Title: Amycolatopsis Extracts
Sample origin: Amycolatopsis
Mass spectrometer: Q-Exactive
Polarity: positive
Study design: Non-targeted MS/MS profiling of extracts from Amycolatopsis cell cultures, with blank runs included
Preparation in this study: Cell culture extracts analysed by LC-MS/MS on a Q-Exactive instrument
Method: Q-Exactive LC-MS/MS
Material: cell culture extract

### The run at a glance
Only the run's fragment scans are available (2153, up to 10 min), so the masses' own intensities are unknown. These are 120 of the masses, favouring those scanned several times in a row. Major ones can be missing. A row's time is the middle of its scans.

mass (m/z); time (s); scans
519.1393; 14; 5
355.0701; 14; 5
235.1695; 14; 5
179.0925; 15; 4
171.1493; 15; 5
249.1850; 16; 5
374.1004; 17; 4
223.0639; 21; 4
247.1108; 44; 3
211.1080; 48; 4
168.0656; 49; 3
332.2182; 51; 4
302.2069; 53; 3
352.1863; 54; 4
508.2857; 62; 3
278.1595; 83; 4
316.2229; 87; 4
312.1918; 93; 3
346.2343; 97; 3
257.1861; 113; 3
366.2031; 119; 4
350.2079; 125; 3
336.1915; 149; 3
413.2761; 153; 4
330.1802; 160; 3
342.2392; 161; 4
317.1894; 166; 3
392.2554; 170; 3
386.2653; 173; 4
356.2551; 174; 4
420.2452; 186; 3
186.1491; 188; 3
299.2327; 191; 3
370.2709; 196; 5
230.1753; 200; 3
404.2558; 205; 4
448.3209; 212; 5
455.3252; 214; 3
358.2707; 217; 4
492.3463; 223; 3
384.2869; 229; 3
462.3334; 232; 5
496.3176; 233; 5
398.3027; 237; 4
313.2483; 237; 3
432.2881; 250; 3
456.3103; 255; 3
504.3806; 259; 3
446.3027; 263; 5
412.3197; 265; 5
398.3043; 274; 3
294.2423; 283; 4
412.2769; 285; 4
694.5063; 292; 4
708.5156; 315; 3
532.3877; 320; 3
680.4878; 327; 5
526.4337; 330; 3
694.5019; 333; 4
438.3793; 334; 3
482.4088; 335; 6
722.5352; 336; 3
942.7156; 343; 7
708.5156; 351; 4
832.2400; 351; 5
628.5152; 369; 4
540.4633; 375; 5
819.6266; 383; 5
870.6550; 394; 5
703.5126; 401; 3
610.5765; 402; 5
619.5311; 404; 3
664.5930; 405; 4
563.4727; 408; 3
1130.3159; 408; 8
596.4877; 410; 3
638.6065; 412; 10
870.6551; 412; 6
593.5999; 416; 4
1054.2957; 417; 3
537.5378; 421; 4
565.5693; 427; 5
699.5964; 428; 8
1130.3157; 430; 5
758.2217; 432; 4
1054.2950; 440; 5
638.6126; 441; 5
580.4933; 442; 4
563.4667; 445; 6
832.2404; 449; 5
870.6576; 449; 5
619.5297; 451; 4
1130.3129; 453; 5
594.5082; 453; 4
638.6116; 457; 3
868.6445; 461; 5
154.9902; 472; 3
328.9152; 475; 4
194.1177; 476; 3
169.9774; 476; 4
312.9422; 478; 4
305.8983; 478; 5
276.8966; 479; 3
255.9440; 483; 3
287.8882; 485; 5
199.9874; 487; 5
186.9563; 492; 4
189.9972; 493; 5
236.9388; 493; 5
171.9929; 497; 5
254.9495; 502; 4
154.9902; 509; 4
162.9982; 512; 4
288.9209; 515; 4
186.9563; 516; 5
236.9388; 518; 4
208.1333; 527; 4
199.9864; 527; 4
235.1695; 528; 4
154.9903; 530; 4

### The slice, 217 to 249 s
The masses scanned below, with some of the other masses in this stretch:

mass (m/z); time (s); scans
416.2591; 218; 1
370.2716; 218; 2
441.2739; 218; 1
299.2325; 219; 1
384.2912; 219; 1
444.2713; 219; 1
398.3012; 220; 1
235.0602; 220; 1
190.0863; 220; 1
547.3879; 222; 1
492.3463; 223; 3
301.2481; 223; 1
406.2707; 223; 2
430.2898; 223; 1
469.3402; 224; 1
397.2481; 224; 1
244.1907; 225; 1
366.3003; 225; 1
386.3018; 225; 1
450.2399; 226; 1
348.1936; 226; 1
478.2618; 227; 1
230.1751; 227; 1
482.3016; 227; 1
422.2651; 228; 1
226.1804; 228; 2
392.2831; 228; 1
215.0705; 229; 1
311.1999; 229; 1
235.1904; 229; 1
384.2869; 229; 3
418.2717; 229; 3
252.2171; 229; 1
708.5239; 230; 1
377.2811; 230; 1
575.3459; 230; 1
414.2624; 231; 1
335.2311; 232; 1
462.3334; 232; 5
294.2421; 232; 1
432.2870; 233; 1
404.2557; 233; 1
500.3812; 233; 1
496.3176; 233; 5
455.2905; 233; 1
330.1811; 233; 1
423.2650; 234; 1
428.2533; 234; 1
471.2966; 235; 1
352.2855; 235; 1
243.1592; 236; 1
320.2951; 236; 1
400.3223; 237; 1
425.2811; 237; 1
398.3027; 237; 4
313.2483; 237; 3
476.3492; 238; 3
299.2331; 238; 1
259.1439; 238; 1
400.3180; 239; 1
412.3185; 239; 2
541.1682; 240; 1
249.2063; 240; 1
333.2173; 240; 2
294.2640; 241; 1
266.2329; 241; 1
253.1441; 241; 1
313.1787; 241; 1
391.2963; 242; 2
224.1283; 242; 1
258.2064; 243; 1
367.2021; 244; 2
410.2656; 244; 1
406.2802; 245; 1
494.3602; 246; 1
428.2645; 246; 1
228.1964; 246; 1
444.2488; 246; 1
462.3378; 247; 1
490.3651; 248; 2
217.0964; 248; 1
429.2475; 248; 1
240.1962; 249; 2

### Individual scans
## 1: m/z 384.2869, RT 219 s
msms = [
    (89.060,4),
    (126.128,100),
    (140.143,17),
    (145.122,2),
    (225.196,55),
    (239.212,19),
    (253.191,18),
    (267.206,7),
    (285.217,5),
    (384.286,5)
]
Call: Likely formula C20H37N3O4 ([M+H]+, ion C20H38N3O4+). Estimated probability 0.76. Class: Carboxylic acids and derivatives.
Annotated peaks:
- m/z 384.286 C20H38N3O4+ precursor
- m/z 285.217 C15H29N2O3+
- m/z 267.206 C15H27N2O2+
- m/z 253.191 C14H25N2O2+
- m/z 239.212 C14H27N2O+
- m/z 225.196 C13H25N2O+
- m/z 140.143 C9H18N+
- m/z 126.128 C8H16N+

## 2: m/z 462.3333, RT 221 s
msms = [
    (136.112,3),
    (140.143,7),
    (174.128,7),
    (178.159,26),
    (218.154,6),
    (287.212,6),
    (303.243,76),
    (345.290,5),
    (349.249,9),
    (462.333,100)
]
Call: Ranked ion formulas (unconfirmed): C26H44N3O4+ 0.76. The first would be C26H43N3O4 as [M+H]+. Assuming C26H44N3O4+: fragment formulas: 349.249 C20H33N2O3+, 345.290 C22H37N2O+, 303.243 C19H31N2O+, 287.212 C18H27N2O+, 218.154 C14H20NO+, 178.159 C12H20N+, 174.128 C12H16N+, 140.143 C9H18N+.

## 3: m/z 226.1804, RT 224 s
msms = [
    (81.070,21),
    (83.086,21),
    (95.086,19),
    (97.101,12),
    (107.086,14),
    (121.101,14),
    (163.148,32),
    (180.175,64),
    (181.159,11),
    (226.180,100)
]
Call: Level 3: related to the [M+H-H2O]+ ion of Brassylic acid, O=C(O)CCCCCCCCCCCC(=O)O, with +HN -O (-0.9840 Da). That gives C13H24NO2+. Reads as O replaced by NH (such as acid to amide). The formula is firmer than the structure.
Annotated peaks:
- m/z 226.180 C13H24NO2+ precursor
- m/z 181.159 C12H21O+
- m/z 180.175 C12H22N+
- m/z 163.148 C12H19+
- m/z 121.101 C9H13+
- m/z 107.086 C8H11+
- m/z 97.101 C7H13+
- m/z 95.086 C7H11+
- m/z 83.086 C6H11+
- m/z 81.070 C6H9+

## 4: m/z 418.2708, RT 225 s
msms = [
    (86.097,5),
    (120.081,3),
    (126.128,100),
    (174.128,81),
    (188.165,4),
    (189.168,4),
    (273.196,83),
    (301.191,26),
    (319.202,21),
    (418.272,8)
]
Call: Ranked ion formulas (unconfirmed): C23H36N3O4+ 0.61. The first would be C23H35N3O4 as [M+H]+. Assuming C23H36N3O4+: assigned ions: 319.202 C18H27N2O3+, 301.191 C18H25N2O2+, 273.196 C17H25N2O+, 188.165 C10H22NO2+, 174.128 C12H16N+, 126.128 C8H16N+, 86.097 C5H12N+.

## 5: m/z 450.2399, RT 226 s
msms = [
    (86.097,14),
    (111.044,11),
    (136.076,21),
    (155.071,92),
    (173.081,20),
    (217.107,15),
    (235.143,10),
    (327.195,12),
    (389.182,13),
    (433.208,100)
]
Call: By mass alone: 155.071 C8H11O3+, 136.076 C8H10NO+, 111.044 C6H7O2+, 86.097 C5H12N+.

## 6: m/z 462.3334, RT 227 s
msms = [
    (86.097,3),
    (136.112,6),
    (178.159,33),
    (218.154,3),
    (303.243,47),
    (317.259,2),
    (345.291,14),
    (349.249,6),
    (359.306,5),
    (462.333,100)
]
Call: Best ion formula, uncertain: C26H44N3O4+. This scan alone may not settle the call. Estimated probability 0.79.
Annotated peaks:
- m/z 462.333 C26H44N3O4+ precursor
- m/z 359.306 C23H39N2O+
- m/z 349.249 C20H33N2O3+
- m/z 345.291 C22H37N2O+
- m/z 317.259 C20H33N2O+
- m/z 303.243 C19H31N2O+
- m/z 218.154 C14H20NO+
- m/z 178.159 C12H20N+
- m/z 136.112 C9H14N+
- m/z 86.097 C5H12N+

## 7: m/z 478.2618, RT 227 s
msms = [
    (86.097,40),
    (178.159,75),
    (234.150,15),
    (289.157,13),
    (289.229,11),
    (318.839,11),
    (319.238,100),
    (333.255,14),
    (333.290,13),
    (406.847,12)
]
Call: By mass alone: 86.097 C5H12N+.

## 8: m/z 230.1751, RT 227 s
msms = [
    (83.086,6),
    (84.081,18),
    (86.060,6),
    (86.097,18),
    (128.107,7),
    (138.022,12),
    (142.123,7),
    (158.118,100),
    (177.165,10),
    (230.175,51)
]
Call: Ion formula C12H24NO3+; adduct and structure open. Estimated probability 1.00.
Annotated peaks:
- m/z 230.175 C12H24NO3+ precursor
- m/z 158.118 C8H16NO2+
- m/z 142.123 C8H16NO+
- m/z 128.107 C7H14NO+
- m/z 86.097 C5H12N+
- m/z 86.060 C4H8NO+
- m/z 84.081 C5H10N+
- m/z 83.086 C6H11+

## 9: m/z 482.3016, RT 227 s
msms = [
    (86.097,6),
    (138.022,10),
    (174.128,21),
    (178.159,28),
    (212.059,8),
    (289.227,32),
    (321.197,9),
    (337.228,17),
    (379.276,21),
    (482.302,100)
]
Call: By mass alone: 174.128 C12H16N+, 86.097 C5H12N+. Ranked ion formulas (unconfirmed): C28H40N3O4+ 0.24.

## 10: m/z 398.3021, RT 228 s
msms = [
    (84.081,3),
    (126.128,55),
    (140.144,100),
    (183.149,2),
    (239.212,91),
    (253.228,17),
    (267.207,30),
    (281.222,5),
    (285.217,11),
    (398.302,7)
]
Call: Best ion formula, uncertain: C21H40N3O4+. Estimated probability 0.68.
Annotated peaks:
- m/z 398.302 C21H40N3O4+ precursor
- m/z 285.217 C15H29N2O3+
- m/z 281.222 C16H29N2O2+
- m/z 267.207 C15H27N2O2+
- m/z 253.228 C15H29N2O+
- m/z 239.212 C14H27N2O+
- m/z 140.144 C9H18N+
- m/z 126.128 C8H16N+

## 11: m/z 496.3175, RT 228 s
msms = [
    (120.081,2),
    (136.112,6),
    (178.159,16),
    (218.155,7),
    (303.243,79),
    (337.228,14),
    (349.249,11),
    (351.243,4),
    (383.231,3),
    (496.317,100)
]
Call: By mass alone: 136.112 C9H14N+. Ranked ion formulas (unconfirmed): C29H42N3O4+ 0.35.

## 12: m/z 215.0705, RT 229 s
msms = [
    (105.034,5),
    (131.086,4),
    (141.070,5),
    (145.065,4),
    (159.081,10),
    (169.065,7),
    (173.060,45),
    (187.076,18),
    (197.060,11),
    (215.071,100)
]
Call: Ion formula C13H11O3+; adduct and structure open. Estimated probability 1.00.
Annotated peaks:
- m/z 215.071 C13H11O3+ precursor
- m/z 197.060 C13H9O2+
- m/z 187.076 C12H11O2+
- m/z 173.060 C11H9O2+
- m/z 169.065 C12H9O+
- m/z 159.081 C11H11O+
- m/z 145.065 C10H9O+
- m/z 141.070 C11H9+
- m/z 131.086 C10H11+
- m/z 105.034 C7H5O+

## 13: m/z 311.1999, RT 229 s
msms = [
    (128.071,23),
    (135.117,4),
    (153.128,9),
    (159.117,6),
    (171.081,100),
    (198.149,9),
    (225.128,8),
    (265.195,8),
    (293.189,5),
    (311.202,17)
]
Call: Best ion formula, uncertain: C21H27O2+. Estimated probability 0.84.
Annotated peaks:
- m/z 311.202 C21H27O2+ precursor
- m/z 293.189 C21H25O+
- m/z 265.195 C20H25+
- m/z 225.128 C16H17O+
- m/z 171.081 C12H11O+
- m/z 159.117 C12H15+
- m/z 153.128 C10H17O+
- m/z 135.117 C10H15+

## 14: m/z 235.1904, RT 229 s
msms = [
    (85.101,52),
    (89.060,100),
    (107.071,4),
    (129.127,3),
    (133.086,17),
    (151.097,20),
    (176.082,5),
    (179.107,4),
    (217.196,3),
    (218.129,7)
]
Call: Tentatively 2-[2-(2-hexoxyethoxy)ethoxy]ethanol, CCCCCCOCCOCCOCCO (C12H26O4, [M+H]+). Estimated probability 0.54. Class: Organooxygen compounds.
Annotated peaks:
- m/z 151.097 C6H15O4+
- m/z 133.086 C6H13O3+
- m/z 107.071 C4H11O3+
- m/z 89.060 C4H9O2+
- m/z 85.101 C6H13+
Possible structures for C12H26O4 [M+H]+ (probability):
- 2-[2-(2-hexoxyethoxy)ethoxy]ethanol, CCCCCCOCCOCCOCCO (0.54)
- 2-[2-[2-(4-methylpentoxy)ethoxy]ethoxy]ethanol, CC(C)CCCOCCOCCOCCO (0.11)
- CCC(C)CCOCCOCCOCCO (in silico) (0.03)
- not listed (0.32)

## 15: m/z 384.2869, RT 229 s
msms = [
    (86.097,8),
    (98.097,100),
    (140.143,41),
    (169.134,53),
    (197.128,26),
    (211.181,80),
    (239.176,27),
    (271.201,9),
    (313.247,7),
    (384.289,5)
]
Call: Likely formula C20H37N3O4 ([M+H]+, ion C20H38N3O4+). Estimated probability 0.71. Class: Carboxylic acids and derivatives.
Annotated peaks:
- m/z 384.289 C20H38N3O4+ precursor
- m/z 313.247 C17H33N2O3+
- m/z 271.201 C14H27N2O3+
- m/z 239.176 C13H23N2O2+
- m/z 211.181 C12H23N2O+
- m/z 197.128 C10H17N2O2+
- m/z 169.134 C9H17N2O+
- m/z 140.143 C9H18N+
- m/z 98.097 C6H12N+
- m/z 86.097 C5H12N+

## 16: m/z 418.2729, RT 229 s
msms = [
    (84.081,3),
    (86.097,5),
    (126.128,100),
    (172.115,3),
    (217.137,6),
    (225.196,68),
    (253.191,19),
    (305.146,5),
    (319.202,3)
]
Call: By mass alone: 126.128 C8H16N+, 86.097 C5H12N+. Ranked ion formulas (unconfirmed): C20H40N3O4S+ 0.18.

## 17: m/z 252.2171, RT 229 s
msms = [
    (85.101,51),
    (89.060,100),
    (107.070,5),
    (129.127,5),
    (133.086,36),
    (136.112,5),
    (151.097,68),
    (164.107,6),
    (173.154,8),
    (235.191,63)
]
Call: Comes out with scan 14, and the two masses fit one molecule, C12H26O4, as [M+H]+ there and [M+NH4]+ here. So this ion is probably C12H30NO4+.
Annotated peaks:
- m/z 235.191 C12H27O4+
- m/z 173.154 C10H21O2+
- m/z 151.097 C6H15O4+
- m/z 133.086 C6H13O3+
- m/z 129.127 C8H17O+
- m/z 107.070 C4H11O3+
- m/z 89.060 C4H9O2+
- m/z 85.101 C6H13+

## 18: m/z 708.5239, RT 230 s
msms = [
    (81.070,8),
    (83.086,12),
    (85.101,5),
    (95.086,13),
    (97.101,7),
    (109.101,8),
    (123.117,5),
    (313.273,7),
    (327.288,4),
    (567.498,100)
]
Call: By mass alone: 109.101 C8H13+, 97.101 C7H13+, 95.086 C7H11+, 83.086 C6H11+, 81.070 C6H9+. Ranked ion formulas (unconfirmed): C37H74NO11+ 0.44.

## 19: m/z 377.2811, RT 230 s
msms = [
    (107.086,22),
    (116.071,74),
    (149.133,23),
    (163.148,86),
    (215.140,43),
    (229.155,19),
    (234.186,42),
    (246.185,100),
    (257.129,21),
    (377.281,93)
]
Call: Likely formula C22H36N2O3 ([M+H]+, ion C22H37N2O3+). Estimated probability 0.78.
Annotated peaks:
- m/z 377.281 C22H37N2O3+ precursor
- m/z 246.185 C16H24NO+
- m/z 234.186 C15H24NO+
- m/z 229.155 C11H21N2O3+
- m/z 215.140 C10H19N2O3+
- m/z 163.148 C12H19+
- m/z 149.133 C11H17+
- m/z 116.071 C5H10NO2+
- m/z 107.086 C8H11+
Possible structures (probability):
- CCOC(=O)N1CCN(CC(O)COCCC23CC4CC(CC(C4)C2)C3)CC1 as [M+H-H2O]+ (0.14)
- CCN(CC(=O)O)C1CCN(C(=O)C23CC4CC(C)(CC(C)(C4)C2)C3)CC1 as [M+H]+ (0.03)
- not listed (0.83)

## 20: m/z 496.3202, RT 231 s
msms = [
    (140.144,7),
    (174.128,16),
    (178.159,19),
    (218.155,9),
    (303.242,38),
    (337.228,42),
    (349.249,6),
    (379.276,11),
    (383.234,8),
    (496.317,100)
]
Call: By mass alone: 174.128 C12H16N+, 140.144 C9H18N+. Ranked ion formulas (unconfirmed): C26H46N3O4S+ 0.11.

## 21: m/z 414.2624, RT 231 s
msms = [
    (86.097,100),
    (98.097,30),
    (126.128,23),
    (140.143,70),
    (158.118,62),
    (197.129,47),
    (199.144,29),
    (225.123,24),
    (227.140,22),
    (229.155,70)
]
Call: By mass alone: 158.118 C8H16NO2+, 140.143 C9H18N+, 126.128 C8H16N+, 98.097 C6H12N+, 86.097 C5H12N+.

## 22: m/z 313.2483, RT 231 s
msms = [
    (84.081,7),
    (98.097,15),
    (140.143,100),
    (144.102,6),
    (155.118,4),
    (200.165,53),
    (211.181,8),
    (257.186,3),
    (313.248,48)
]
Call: Ion formula C17H33N2O3+; adduct and structure open. Estimated probability 0.96. Class: Carboxylic acids and derivatives.
Annotated peaks:
- m/z 313.248 C17H33N2O3+ precursor
- m/z 211.181 C12H23N2O+
- m/z 200.165 C11H22NO2+
- m/z 144.102 C7H14NO2+
- m/z 140.143 C9H18N+
- m/z 98.097 C6H12N+
- m/z 84.081 C5H10N+

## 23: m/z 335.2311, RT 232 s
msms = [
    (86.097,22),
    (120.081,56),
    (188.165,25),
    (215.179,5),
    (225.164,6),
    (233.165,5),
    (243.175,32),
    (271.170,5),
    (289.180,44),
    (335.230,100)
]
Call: Ion formula C17H32N2NaO3+; adduct and structure open. Estimated probability 0.94. Class: Carboxylic acids and derivatives. Another ion of the same compound would help confirm this.
Annotated peaks:
- m/z 335.230 C17H32N2NaO3+ precursor
- m/z 243.175 C17H23O+
- m/z 233.165 C14H21N2O+
- m/z 215.179 C16H23+
- m/z 188.165 C10H22NO2+
- m/z 120.081 C8H10N+
- m/z 86.097 C5H12N+

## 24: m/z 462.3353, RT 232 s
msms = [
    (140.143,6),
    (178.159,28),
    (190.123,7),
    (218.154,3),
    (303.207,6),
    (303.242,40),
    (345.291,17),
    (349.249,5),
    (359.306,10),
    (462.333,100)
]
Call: Best ion formula, uncertain: C26H44N3O4+. This scan alone may not settle the call. Estimated probability 0.75.
Annotated peaks:
- m/z 462.333 C26H44N3O4+ precursor
- m/z 359.306 C23H39N2O+
- m/z 349.249 C20H33N2O3+
- m/z 345.291 C22H37N2O+
- m/z 303.242 C19H31N2O+
- m/z 303.207 C18H27N2O2+
- m/z 218.154 C14H20NO+
- m/z 190.123 C12H16NO+
- m/z 178.159 C12H20N+
- m/z 140.143 C9H18N+

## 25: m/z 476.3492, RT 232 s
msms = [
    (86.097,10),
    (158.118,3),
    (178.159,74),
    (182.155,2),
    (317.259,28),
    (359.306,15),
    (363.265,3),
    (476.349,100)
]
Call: By mass alone: 86.097 C5H12N+. Ranked ion formulas (unconfirmed): C27H46N3O4+ 0.34.

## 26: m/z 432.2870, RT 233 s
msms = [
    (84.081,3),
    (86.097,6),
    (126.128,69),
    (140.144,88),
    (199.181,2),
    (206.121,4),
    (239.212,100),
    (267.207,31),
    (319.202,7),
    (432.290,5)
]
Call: Likely formula C24H37N3O4 ([M+H]+, ion C24H38N3O4+). Estimated probability 0.71. Class: Carboxylic acids and derivatives.
Annotated peaks:
- m/z 432.290 C24H38N3O4+ precursor
- m/z 319.202 C18H27N2O3+
- m/z 267.207 C15H27N2O2+
- m/z 239.212 C14H27N2O+
- m/z 140.144 C9H18N+
- m/z 126.128 C8H16N+
- m/z 86.097 C5H12N+
Possible structures for C24H37N3O4 [M+H]+ (probability):
- CC(C)CC1NC(C(C)C)N(C(C(=O)NC(Cc2ccccc2)C(=O)O)C(C)C)C1=O (in silico) (0.11)
- not listed (0.89)

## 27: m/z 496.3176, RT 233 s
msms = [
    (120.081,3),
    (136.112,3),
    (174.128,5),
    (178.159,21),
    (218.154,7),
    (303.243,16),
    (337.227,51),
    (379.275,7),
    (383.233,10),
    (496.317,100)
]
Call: By mass alone: 174.128 C12H16N+, 136.112 C9H14N+, 120.081 C8H10N+. Ranked ion formulas (unconfirmed): C29H42N3O4+ 0.26.

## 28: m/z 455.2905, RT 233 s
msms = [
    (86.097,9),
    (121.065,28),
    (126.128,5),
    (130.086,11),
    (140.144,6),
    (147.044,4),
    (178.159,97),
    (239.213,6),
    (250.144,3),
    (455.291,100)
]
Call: Best ion formula, uncertain: C27H39N2O4+. Estimated probability 0.61.
Annotated peaks:
- m/z 455.291 C27H39N2O4+ precursor
- m/z 239.213 C14H27N2O+
- m/z 178.159 C12H20N+
- m/z 147.044 C9H7O2+
- m/z 140.144 C9H18N+
- m/z 130.086 C6H12NO2+
- m/z 126.128 C8H16N+
- m/z 121.065 C8H9O+
- m/z 86.097 C5H12N+

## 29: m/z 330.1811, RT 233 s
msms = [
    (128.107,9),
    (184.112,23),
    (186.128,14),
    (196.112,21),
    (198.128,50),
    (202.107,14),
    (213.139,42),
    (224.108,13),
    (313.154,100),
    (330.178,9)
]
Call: Likely formula C18H23N3O3 ([M+H]+, ion C18H24N3O3+). Estimated probability 0.81.
Annotated peaks:
- m/z 330.178 C18H24N3O3+ precursor
- m/z 313.154 C18H21N2O3+
- m/z 224.108 C15H14NO+
- m/z 213.139 C14H17N2+
- m/z 198.128 C14H16N+
- m/z 196.112 C14H14N+
- m/z 186.128 C13H16N+
- m/z 184.112 C13H14N+
- m/z 128.107 C7H14NO+

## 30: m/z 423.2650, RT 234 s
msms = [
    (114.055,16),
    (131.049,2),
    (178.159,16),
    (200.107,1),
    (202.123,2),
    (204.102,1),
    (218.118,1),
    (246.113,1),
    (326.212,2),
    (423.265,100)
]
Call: Ion formula C26H35N2O3+; adduct and structure open. Estimated probability 0.99. Class: Carboxylic acids and derivatives.
Annotated peaks:
- m/z 423.265 C26H35N2O3+ precursor
- m/z 326.212 C21H28NO2+
- m/z 246.113 C14H16NO3+
- m/z 218.118 C13H16NO2+
- m/z 204.102 C12H14NO2+
- m/z 202.123 C13H16NO+
- m/z 200.107 C13H14NO+
- m/z 178.159 C12H20N+
- m/z 131.049 C9H7O+
- m/z 114.055 C5H8NO2+

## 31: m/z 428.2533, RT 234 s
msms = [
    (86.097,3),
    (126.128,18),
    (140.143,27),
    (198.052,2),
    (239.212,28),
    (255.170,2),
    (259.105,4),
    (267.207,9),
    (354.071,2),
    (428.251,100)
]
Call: Likely formula C22H35N3O4 ([M+Na]+, ion C22H35N3NaO4+). Another ion of the same compound would help confirm this. Estimated probability 0.83.
Annotated peaks:
- m/z 428.251 C22H35N3NaO4+ precursor
- m/z 267.207 C15H27N2O2+
- m/z 259.105 C12H16N2NaO3+
- m/z 255.170 C13H23N2O3+
- m/z 239.212 C14H27N2O+
- m/z 198.052 C10H9NNaO2+
- m/z 140.143 C9H18N+
- m/z 126.128 C8H16N+
- m/z 86.097 C5H12N+

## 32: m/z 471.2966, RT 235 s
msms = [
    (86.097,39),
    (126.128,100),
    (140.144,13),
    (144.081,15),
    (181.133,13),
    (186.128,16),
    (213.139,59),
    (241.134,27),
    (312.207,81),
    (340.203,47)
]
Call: By mass alone: 144.081 C10H10N+, 140.144 C9H18N+, 126.128 C8H16N+, 86.097 C5H12N+. Ranked ion formulas (unconfirmed): C26H39N4O4+ 0.14.

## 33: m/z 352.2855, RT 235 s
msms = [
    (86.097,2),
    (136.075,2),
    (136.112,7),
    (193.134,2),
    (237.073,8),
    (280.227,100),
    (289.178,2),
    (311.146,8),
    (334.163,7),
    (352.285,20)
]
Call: Ion formula C21H38NO3+; adduct and structure open. Estimated probability 0.99.
Annotated peaks:
- m/z 352.285 C21H38NO3+ precursor
- m/z 280.227 C17H30NO2+
- m/z 136.112 C9H14N+

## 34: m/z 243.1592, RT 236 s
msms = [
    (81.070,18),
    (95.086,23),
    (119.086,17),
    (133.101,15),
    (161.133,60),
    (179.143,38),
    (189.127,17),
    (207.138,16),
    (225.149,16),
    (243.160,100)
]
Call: A weak lead: FA 13:2;O2, C13H22O4, [M+H]+. Estimated probability 0.51.
Annotated peaks:
- m/z 243.160 C13H23O4+ precursor
- m/z 225.149 C13H21O3+
- m/z 207.138 C13H19O2+
- m/z 189.127 C13H17O+
- m/z 179.143 C12H19O+
- m/z 161.133 C12H17+
- m/z 133.101 C10H13+
- m/z 119.086 C9H11+
- m/z 95.086 C7H11+
- m/z 81.070 C6H9+

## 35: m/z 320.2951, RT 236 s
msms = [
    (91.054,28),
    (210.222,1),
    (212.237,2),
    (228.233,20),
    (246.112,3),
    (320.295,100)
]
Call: Likely formula C21H38NO ([M]+, ion C21H38NO+). Estimated probability 0.92. Class: Benzene and substituted derivatives.
Annotated peaks:
- m/z 320.295 C21H38NO+ precursor
- m/z 228.233 C14H30NO+
- m/z 212.237 C14H30N+
- m/z 91.054 C7H7+
Possible structures for C21H38NO [M]+ (probability):
- benzyl-(12-hydroxydodecyl)-dimethylazanium, C[N+](C)(CCCCCCCCCCCCO)Cc1ccccc1 (0.48)
- benzyl-(2-hydroxydodecyl)-dimethylazanium, CCCCCCCCCCC(O)C[N+](C)(C)Cc1ccccc1 (0.12)
- benzyl-(11-hydroxydodecyl)-dimethylazanium, CC(O)CCCCCCCCCC[N+](C)(C)Cc1ccccc1 (0.10)
- not listed (0.30)

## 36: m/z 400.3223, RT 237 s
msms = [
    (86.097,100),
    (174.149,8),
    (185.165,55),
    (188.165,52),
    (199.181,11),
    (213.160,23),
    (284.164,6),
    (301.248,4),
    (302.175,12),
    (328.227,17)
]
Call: By mass alone: 174.149 C9H20NO2+, 86.097 C5H12N+.

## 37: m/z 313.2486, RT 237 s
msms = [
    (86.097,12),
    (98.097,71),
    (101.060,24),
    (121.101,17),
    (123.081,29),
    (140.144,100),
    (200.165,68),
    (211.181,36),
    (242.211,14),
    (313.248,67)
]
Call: Ion formula C17H33N2O3+; adduct and structure open. Estimated probability 0.96. Class: Carboxylic acids and derivatives.
Annotated peaks:
- m/z 313.248 C17H33N2O3+ precursor
- m/z 242.211 C14H28NO2+
- m/z 211.181 C12H23N2O+
- m/z 200.165 C11H22NO2+
- m/z 140.144 C9H18N+
- m/z 123.081 C8H11O+
- m/z 121.101 C9H13+
- m/z 101.060 C5H9O2+
- m/z 98.097 C6H12N+
- m/z 86.097 C5H12N+

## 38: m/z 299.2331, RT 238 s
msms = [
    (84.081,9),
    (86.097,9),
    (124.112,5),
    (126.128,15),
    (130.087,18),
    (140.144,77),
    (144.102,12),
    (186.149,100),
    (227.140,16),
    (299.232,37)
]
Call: Ranked ion formulas (unconfirmed): C16H31N2O3+ 0.78. The first would be C16H30N2O3 as [M+H]+. Assuming C16H31N2O3+: fragments: 227.140 C11H19N2O3+, 186.149 C10H20NO2+, 144.102 C7H14NO2+, 140.144 C9H18N+, 130.087 C6H12NO2+, 126.128 C8H16N+, 124.112 C8H14N+, 86.097 C5H12N+, 84.081 C5H10N+.

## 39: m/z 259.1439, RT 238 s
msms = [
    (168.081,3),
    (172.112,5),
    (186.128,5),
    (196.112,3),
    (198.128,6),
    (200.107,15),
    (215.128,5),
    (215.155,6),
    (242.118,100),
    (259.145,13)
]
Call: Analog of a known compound (O=C(O)CNCc1c[nH]c2ccccc12); mass difference +54.0470, +C4H6. So [M+H]+ of C15H18N2O2. The formula is firmer than the structure.
Annotated peaks:
- m/z 259.145 C15H19N2O2+ precursor
- m/z 242.118 C15H16NO2+
- m/z 200.107 C13H14NO+
- m/z 198.128 C14H16N+
- m/z 196.112 C14H14N+
- m/z 186.128 C13H16N+
- m/z 172.112 C12H14N+

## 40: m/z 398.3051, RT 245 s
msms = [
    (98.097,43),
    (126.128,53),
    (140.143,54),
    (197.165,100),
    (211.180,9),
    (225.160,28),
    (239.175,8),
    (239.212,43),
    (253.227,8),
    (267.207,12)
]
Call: By mass alone: 140.143 C9H18N+, 126.128 C8H16N+, 98.097 C6H12N+.

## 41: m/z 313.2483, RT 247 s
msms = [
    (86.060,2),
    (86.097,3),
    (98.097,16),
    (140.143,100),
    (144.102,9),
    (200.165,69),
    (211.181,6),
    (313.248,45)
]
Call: Ion formula C17H33N2O3+; adduct and structure open. Estimated probability 0.96. Class: Carboxylic acids and derivatives.
Annotated peaks:
- m/z 313.248 C17H33N2O3+ precursor
- m/z 211.181 C12H23N2O+
- m/z 200.165 C11H22NO2+
- m/z 144.102 C7H14NO2+
- m/z 140.143 C9H18N+
- m/z 98.097 C6H12N+

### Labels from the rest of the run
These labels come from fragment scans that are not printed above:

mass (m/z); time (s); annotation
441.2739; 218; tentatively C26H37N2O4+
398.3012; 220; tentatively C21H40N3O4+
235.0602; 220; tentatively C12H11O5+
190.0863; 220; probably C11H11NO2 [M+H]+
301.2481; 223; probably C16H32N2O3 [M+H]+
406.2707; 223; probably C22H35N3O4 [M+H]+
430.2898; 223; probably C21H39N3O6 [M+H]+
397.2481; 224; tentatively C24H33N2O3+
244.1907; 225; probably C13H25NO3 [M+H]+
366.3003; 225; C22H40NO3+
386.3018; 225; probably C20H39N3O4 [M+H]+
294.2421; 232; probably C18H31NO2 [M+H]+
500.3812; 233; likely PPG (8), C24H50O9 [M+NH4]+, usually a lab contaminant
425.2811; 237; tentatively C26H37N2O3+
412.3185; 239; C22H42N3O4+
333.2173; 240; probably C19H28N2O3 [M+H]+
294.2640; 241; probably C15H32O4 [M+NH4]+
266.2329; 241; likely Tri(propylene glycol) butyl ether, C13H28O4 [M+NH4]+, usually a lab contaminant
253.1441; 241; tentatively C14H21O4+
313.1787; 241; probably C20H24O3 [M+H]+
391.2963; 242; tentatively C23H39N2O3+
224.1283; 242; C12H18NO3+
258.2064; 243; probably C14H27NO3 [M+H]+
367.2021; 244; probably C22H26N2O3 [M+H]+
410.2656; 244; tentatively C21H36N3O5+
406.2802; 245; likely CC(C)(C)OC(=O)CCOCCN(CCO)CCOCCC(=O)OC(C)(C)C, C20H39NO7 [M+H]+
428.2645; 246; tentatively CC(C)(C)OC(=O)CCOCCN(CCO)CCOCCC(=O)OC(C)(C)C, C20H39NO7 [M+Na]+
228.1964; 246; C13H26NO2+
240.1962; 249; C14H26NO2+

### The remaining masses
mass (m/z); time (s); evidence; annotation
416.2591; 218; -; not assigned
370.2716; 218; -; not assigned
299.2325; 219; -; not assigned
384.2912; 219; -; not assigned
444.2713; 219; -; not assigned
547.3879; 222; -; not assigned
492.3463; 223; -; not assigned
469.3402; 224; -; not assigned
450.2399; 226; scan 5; not assigned
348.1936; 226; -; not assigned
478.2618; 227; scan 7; not assigned
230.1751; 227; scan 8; C12H24NO3+
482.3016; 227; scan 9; not assigned
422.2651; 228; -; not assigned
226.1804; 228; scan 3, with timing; probably [M+H-H2O]+ of the molecule that gives 244.1907 (C13H25NO3)
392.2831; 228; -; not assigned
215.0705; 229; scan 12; C13H11O3+
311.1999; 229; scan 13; tentatively C21H27O2+
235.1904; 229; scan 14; tentatively 2-[2-(2-hexoxyethoxy)ethoxy]ethanol, C12H26O4 [M+H]+, usually a lab contaminant
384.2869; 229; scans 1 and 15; probably C20H37N3O4 [M+H]+
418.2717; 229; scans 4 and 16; not assigned
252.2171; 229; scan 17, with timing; probably [M+NH4]+ of the molecule that gives 235.1904 (tentatively 2-[2-(2-hexoxyethoxy)ethoxy]ethanol), usually a lab contaminant
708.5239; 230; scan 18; not assigned
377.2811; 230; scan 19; probably C22H36N2O3 [M+H]+
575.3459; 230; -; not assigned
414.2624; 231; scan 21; not assigned
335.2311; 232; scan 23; probably C17H32N2NaO3+
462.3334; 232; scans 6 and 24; tentatively C26H44N3O4+
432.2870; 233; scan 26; probably C24H37N3O4 [M+H]+
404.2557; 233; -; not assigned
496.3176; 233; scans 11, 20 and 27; not assigned
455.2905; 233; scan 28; tentatively C27H39N2O4+
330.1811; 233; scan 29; probably C18H23N3O3 [M+H]+
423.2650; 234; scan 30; C26H35N2O3+
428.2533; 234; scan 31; probably C22H35N3O4 [M+Na]+
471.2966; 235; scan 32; not assigned
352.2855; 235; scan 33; C21H38NO3+
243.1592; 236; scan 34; tentatively FA 13:2;O2, C13H22O4 [M+H]+
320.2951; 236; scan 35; probably C21H38NO [M]+
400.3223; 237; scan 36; not assigned
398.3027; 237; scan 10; tentatively C21H40N3O4+
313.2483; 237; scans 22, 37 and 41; C17H33N2O3+
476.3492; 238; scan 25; not assigned
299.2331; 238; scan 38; not assigned
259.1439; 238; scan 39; probably C15H18N2O2 [M+H]+
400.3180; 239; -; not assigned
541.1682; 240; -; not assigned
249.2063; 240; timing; probably [M+H]+ of the molecule that gives 266.2329 (likely Tri(propylene glycol) butyl ether), usually a lab contaminant
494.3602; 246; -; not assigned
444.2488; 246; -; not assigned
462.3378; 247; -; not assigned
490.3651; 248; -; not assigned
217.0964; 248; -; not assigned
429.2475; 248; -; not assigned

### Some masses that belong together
- At 225 s, 2 masses probably come from one molecule, C13H25NO3: 244.1907 [M+H]+ and 226.1804 [M+H-H2O]+.
- At 229 s, 2 masses probably come from one molecule, tentatively 2-[2-(2-hexoxyethoxy)ethoxy]ethanol (C12H26O4), usually a lab contaminant: 235.1904 [M+H]+ and 252.2171 [M+NH4]+.
- At 241 s, 2 masses probably come from one molecule, likely Tri(propylene glycol) butyl ether (C13H28O4), usually a lab contaminant: 266.2329 [M+NH4]+ and 249.2063 [M+H]+.